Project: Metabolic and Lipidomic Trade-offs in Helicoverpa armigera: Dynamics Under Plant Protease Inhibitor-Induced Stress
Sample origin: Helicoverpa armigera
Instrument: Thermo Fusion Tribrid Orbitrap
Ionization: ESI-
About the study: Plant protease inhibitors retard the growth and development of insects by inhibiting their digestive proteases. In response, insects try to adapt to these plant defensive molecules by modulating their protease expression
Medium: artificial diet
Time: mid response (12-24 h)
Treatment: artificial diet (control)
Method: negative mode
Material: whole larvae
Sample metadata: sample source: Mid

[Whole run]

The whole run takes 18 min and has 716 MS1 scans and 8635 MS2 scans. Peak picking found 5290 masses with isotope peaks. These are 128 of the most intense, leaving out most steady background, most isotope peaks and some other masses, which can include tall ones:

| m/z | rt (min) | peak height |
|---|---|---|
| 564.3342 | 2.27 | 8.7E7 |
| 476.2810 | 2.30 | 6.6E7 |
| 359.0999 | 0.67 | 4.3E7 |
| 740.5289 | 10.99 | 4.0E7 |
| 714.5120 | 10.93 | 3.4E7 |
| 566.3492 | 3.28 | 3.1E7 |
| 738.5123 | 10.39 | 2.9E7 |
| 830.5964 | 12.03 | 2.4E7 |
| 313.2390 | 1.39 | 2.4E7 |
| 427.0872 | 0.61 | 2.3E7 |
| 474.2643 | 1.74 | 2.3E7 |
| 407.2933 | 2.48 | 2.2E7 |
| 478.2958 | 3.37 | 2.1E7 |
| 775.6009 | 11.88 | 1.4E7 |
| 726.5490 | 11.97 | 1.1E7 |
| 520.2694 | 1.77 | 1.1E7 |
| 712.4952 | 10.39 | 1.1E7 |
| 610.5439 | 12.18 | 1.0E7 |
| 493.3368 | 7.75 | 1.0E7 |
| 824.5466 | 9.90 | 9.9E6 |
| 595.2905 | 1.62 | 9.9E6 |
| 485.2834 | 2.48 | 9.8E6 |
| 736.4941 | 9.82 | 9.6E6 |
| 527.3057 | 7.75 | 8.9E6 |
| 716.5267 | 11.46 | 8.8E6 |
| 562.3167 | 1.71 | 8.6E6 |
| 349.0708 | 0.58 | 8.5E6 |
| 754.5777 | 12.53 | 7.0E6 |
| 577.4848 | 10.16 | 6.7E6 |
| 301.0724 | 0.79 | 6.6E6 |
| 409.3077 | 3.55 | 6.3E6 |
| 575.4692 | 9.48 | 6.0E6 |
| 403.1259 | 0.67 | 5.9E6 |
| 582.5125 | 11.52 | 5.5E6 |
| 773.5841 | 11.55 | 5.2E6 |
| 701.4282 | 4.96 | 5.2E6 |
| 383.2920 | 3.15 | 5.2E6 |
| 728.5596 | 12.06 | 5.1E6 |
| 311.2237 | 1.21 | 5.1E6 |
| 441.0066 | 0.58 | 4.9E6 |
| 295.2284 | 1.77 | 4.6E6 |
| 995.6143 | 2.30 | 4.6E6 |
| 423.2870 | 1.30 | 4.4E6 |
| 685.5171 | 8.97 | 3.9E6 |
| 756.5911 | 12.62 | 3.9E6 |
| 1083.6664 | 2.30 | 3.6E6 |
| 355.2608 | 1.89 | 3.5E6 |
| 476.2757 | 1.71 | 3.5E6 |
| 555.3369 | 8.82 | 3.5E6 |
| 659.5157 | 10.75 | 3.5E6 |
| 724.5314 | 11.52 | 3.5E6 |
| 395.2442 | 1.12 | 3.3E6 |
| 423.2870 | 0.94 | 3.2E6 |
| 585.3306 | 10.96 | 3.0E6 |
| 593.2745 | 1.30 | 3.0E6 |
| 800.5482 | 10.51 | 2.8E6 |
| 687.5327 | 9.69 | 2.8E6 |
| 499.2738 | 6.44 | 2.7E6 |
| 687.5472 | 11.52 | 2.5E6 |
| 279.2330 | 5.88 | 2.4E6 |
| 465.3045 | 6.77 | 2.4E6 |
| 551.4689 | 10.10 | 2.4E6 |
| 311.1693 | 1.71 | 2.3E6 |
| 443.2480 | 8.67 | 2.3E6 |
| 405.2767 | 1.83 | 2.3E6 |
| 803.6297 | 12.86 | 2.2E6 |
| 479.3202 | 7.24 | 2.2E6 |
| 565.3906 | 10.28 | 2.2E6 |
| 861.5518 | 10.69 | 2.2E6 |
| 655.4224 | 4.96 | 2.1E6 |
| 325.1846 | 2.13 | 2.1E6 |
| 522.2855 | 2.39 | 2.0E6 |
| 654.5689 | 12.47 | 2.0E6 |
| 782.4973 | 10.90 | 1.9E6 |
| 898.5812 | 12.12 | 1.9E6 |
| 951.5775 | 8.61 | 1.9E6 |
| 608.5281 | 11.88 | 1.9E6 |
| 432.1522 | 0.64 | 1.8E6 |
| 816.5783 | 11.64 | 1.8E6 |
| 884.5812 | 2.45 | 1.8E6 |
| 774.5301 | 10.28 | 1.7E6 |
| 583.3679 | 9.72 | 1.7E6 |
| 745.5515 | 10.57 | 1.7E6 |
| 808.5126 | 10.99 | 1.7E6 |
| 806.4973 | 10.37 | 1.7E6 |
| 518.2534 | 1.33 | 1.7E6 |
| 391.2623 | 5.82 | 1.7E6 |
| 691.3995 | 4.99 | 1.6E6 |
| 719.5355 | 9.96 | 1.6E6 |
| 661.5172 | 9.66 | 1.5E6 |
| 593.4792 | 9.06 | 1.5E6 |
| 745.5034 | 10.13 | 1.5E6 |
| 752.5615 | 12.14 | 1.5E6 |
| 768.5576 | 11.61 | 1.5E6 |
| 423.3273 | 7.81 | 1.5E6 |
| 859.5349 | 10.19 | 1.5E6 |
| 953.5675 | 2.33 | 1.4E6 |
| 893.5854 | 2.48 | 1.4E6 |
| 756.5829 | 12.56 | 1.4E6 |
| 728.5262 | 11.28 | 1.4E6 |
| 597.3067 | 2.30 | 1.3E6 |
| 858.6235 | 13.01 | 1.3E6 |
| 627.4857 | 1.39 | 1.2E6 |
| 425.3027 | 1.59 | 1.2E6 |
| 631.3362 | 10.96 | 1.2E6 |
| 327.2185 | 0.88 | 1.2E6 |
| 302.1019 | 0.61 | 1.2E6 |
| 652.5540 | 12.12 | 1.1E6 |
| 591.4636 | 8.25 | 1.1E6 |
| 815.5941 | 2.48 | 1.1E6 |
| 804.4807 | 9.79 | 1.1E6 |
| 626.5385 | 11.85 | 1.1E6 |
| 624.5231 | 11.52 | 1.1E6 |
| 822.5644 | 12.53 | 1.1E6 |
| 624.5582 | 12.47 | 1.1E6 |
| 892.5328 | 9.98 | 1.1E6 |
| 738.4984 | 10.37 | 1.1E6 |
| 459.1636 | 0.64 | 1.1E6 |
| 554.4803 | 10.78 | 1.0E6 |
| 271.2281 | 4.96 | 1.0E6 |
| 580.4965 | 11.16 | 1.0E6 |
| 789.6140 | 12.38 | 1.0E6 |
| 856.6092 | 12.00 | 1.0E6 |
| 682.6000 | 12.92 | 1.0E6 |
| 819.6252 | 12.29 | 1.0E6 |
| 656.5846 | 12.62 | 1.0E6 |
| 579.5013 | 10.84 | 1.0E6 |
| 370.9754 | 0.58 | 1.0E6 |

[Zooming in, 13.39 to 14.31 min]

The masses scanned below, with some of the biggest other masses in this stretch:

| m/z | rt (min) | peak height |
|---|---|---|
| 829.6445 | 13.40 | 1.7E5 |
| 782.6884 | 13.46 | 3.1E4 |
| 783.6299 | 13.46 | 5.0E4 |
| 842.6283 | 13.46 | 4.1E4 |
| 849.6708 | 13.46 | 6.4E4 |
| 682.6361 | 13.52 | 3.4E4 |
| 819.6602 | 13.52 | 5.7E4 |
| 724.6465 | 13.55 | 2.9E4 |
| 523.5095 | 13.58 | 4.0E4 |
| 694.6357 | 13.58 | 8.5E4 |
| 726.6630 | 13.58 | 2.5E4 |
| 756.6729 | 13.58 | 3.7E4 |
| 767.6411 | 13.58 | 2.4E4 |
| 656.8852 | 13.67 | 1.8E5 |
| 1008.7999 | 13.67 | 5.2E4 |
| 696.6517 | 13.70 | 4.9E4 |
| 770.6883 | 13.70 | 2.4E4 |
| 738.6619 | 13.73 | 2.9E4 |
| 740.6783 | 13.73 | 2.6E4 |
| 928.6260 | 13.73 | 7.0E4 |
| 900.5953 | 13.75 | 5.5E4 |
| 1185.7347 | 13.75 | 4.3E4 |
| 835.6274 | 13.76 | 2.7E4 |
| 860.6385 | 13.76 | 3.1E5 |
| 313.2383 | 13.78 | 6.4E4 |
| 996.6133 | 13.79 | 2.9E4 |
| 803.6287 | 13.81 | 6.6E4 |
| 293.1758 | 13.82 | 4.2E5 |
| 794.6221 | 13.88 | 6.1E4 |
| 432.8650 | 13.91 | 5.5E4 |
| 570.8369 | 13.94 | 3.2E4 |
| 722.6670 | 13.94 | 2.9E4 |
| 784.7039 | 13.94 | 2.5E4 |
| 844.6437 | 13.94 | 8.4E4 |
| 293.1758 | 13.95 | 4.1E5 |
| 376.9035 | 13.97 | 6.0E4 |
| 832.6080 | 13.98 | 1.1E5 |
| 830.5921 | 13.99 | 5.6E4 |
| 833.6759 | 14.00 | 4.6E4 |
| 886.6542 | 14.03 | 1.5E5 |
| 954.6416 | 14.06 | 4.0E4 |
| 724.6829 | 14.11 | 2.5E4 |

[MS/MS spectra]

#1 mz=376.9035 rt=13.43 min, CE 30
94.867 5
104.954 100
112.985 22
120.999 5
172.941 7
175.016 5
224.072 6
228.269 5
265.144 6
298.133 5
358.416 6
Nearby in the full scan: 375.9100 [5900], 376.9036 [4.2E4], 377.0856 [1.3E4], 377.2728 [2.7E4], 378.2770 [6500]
Reads as inorganic or metal-containing ion. Confidence 0.80. The spectrum may be mixed.

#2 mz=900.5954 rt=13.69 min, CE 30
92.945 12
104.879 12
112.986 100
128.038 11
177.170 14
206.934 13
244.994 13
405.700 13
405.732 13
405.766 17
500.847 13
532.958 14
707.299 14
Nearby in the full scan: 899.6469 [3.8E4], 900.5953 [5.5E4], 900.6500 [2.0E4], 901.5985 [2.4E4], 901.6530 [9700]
Tentative composition C46H88NNaO12P-. Another ion of the same compound would help confirm this. Confidence 0.81.
Assigned peaks: 112.986 C2H2NaO4-; 206.934 C4O8P-; 244.994 C8H5O9-

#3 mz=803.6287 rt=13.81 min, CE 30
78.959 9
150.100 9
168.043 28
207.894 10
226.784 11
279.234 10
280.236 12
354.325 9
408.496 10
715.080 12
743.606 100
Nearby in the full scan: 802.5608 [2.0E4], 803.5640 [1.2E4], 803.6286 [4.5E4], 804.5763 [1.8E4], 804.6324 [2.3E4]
Fragments are those of a sphingomyelin. Mass fits SM 38:1;O2, C43H87N2O6P, as [M+HCOO]-.
Assigned peaks: 78.959 O3P-; 168.043 C4H11NO4P-; 279.234 C18H31O2-; 743.606 C42H84N2O6P-

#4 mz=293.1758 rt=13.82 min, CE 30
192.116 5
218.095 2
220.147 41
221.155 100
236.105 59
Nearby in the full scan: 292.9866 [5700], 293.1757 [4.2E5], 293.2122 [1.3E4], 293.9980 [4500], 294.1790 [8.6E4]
The ion is best explained as C17H25O4-.
Assigned peaks: 220.147 C14H20O2-•; 221.155 C14H21O2-; 236.105 C13H16O4-•

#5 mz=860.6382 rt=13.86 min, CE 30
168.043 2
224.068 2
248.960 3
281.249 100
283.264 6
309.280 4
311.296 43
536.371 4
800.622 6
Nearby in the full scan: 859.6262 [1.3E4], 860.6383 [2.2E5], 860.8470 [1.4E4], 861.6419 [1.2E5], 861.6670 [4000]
The fragments point to phosphatidylcholine: PC 18:1_20:0, C46H90NO8P, [M+HCOO]-.
Assigned peaks: 281.249 C18H33O2-; 283.264 C18H35O2-; 311.296 C20H39O2-

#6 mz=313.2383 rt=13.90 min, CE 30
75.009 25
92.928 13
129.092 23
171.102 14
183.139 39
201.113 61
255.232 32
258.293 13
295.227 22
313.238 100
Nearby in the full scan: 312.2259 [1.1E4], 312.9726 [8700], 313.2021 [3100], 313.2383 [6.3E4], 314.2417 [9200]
The ion is C18H33O4-. Confidence 1.00. Class: Fatty Acyls. May be an in-source fragment.
Assigned peaks: 75.009 C2H3O3-; 129.092 C7H13O2-; 171.102 C9H15O3-; 183.139 C11H19O2-; 201.113 C10H17O4-; 255.232 C16H31O2-; 295.227 C18H31O3-; 313.238 precursor

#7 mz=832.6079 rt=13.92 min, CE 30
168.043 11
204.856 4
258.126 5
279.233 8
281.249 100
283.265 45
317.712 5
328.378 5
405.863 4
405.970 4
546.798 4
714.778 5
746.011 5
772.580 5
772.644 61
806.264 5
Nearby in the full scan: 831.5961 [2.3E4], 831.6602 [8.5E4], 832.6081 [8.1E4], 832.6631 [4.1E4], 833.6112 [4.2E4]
[M+HCOO]- of PC 18:0_18:1, C44H86NO8P (rule-based lipid annotation). Chain lengths come from the fragments; sn-positions and double-bond positions are open.
Assigned peaks: 168.043 C4H11NO4P-; 258.126 C12H21NO3P-; 279.233 C18H31O2-; 281.249 C18H33O2-; 283.265 C18H35O2-

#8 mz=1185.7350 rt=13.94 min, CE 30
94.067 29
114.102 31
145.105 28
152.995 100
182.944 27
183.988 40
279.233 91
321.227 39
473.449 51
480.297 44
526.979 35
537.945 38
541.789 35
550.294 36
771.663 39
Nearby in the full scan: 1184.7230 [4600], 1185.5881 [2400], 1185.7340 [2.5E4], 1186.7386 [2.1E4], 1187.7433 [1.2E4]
Tentative composition C63H111O16P2-. Confidence 0.61.
Assigned peaks: 152.995 C3H6O5P-; 279.233 C18H31O2-; 321.227 C16H33O6-

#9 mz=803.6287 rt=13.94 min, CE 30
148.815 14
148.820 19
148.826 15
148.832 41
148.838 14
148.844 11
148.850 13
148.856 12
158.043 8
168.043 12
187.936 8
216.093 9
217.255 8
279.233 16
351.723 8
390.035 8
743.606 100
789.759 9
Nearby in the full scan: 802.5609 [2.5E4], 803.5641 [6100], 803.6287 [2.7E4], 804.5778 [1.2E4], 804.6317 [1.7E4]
Level 3: SM 38:1;O2 | C43H87N2O6P | [M+HCOO]-. Only the total of carbons and double bonds is known.
Assigned peaks: 168.043 C4H11NO4P-; 279.233 C18H31O2-; 743.606 C42H84N2O6P-

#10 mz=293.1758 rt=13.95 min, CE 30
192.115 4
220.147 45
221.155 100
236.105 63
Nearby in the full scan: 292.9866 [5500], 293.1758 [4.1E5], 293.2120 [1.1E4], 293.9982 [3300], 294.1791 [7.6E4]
Formula only (level 4): ion C17H25O4-; adduct uncertain.
Assigned peaks: 220.147 C14H20O2-•; 221.155 C14H21O2-; 236.105 C13H16O4-•

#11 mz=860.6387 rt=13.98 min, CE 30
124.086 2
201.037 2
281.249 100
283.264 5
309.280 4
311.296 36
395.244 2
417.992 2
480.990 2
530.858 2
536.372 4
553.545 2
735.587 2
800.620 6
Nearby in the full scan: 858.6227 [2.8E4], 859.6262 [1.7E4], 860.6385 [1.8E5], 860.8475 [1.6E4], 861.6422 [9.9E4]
Fragments are those of a phosphatidylcholine. Mass fits PC 18:1_20:0, C46H90NO8P, as [M+HCOO]-.
Assigned peaks: 281.249 C18H33O2-; 283.264 C18H35O2-; 311.296 C20H39O2-; 536.372 C27H55NO7P-; 800.620 C45H87NO8P-

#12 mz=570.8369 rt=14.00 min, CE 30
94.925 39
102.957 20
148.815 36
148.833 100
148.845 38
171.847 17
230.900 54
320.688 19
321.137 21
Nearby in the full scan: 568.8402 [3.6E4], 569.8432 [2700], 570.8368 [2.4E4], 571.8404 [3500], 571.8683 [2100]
Reads as inorganic or metal-containing ion. Confidence 0.80.

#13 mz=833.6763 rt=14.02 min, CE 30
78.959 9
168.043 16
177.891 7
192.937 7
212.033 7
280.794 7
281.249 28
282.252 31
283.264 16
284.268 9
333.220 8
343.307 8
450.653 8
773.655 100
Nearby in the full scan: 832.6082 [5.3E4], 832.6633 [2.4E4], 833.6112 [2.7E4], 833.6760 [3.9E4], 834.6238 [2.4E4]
Level 3: SM 40:0;O2 | C45H93N2O6P | [M+HCOO]-.
Assigned peaks: 78.959 O3P-; 168.043 C4H11NO4P-; 212.033 C5H11NO6P-; 281.249 C18H33O2-; 283.264 C18H35O2-; 773.655 C44H90N2O6P-

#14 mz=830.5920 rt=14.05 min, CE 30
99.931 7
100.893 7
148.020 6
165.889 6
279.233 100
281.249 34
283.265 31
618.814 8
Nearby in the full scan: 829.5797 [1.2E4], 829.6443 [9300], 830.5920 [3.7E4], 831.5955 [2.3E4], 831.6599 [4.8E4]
Ion C45H85NO10P-, likely [M+HCOO]- of C44H84NO8P; structure open. Confidence 0.91.
Assigned peaks: 279.233 C18H31O2-; 281.249 C18H33O2-; 283.265 C18H35O2-

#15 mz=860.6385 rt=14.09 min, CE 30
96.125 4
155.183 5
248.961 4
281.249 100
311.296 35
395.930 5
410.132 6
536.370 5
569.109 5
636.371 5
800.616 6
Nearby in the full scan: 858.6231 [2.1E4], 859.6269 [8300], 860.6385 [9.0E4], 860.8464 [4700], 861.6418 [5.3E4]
The fragments point to phosphatidylcholine: PC 18:1_20:0, C46H90NO8P, [M+HCOO]-.
Assigned peaks: 281.249 C18H33O2-; 311.296 C20H39O2-; 536.370 C27H55NO7P-; 800.616 C45H87NO8P-

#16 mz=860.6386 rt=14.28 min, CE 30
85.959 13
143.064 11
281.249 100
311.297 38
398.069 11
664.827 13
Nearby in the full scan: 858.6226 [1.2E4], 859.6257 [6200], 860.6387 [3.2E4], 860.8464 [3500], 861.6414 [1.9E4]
Probably PC 38:1, C46H90NO8P, as [M+HCOO]-. Confidence 0.82.
Assigned peaks: 281.249 C18H33O2-; 311.297 C20H39O2-

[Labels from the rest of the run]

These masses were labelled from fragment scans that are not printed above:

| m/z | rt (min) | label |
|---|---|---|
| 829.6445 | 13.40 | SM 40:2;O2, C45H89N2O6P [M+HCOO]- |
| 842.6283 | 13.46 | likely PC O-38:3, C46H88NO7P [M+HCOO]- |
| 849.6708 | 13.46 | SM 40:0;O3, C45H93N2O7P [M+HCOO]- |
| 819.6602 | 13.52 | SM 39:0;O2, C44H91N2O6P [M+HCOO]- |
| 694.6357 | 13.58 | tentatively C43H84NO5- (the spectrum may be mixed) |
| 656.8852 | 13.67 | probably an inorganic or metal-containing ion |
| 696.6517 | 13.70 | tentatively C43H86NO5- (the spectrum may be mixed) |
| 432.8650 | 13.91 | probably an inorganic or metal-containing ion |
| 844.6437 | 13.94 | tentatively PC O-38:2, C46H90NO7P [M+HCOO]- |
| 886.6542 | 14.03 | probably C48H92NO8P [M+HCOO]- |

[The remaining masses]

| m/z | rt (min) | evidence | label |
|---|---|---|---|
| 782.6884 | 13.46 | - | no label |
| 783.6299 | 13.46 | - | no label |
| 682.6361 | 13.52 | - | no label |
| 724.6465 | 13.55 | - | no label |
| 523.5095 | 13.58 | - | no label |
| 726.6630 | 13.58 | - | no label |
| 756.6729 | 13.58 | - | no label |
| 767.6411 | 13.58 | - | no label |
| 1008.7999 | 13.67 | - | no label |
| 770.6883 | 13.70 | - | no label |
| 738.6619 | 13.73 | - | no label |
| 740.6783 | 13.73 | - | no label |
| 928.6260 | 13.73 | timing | probably [M+HCOO+HCOONa]- of the molecule that gives 860.6385 (PC 18:1_20:0) |
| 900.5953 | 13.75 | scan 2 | tentatively C46H88NNaO12P- |
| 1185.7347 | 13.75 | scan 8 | tentatively C63H111O16P2- |
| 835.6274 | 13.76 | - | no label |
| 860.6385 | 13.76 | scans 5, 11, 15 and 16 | PC 18:1_20:0, C46H90NO8P [M+HCOO]- |
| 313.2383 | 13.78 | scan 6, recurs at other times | C18H33O4- (perhaps background, or a peak's tail) |
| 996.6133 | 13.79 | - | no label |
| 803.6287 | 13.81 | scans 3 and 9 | SM 38:1;O2, C43H87N2O6P [M+HCOO]- |
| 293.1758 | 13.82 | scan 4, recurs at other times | C17H25O4- (perhaps background, or a peak's tail) |
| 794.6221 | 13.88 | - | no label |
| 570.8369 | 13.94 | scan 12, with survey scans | probably an isotope peak of 568.8401 |
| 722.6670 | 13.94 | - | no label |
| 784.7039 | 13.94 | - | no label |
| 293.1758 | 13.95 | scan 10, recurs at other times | C17H25O4- (perhaps background, or a peak's tail) |
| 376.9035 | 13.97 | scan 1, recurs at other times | probably an inorganic or metal-containing ion (perhaps background, or a peak's tail) |
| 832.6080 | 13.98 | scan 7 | PC 18:0_18:1, C44H86NO8P [M+HCOO]- |
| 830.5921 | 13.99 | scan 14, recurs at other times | probably C44H84NO8P [M+HCOO]- (perhaps background, or a peak's tail) |
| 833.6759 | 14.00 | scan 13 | SM 40:0;O2, C45H93N2O6P [M+HCOO]- |
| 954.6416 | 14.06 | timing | probably [M+HCOO+HCOONa]- of the molecule that gives 886.6542 (C48H92NO8P) |
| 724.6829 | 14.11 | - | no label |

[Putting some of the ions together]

- At 13.76 min, 2 masses probably come from one molecule, PC 18:1_20:0 (C46H90NO8P): 860.6385 [M+HCOO]- and 928.6260 [M+HCOO+HCOONa]-.
- At 14.03 min, 2 masses probably come from one molecule, C48H92NO8P: 886.6542 [M+HCOO]- and 954.6416 [M+HCOO+HCOONa]-.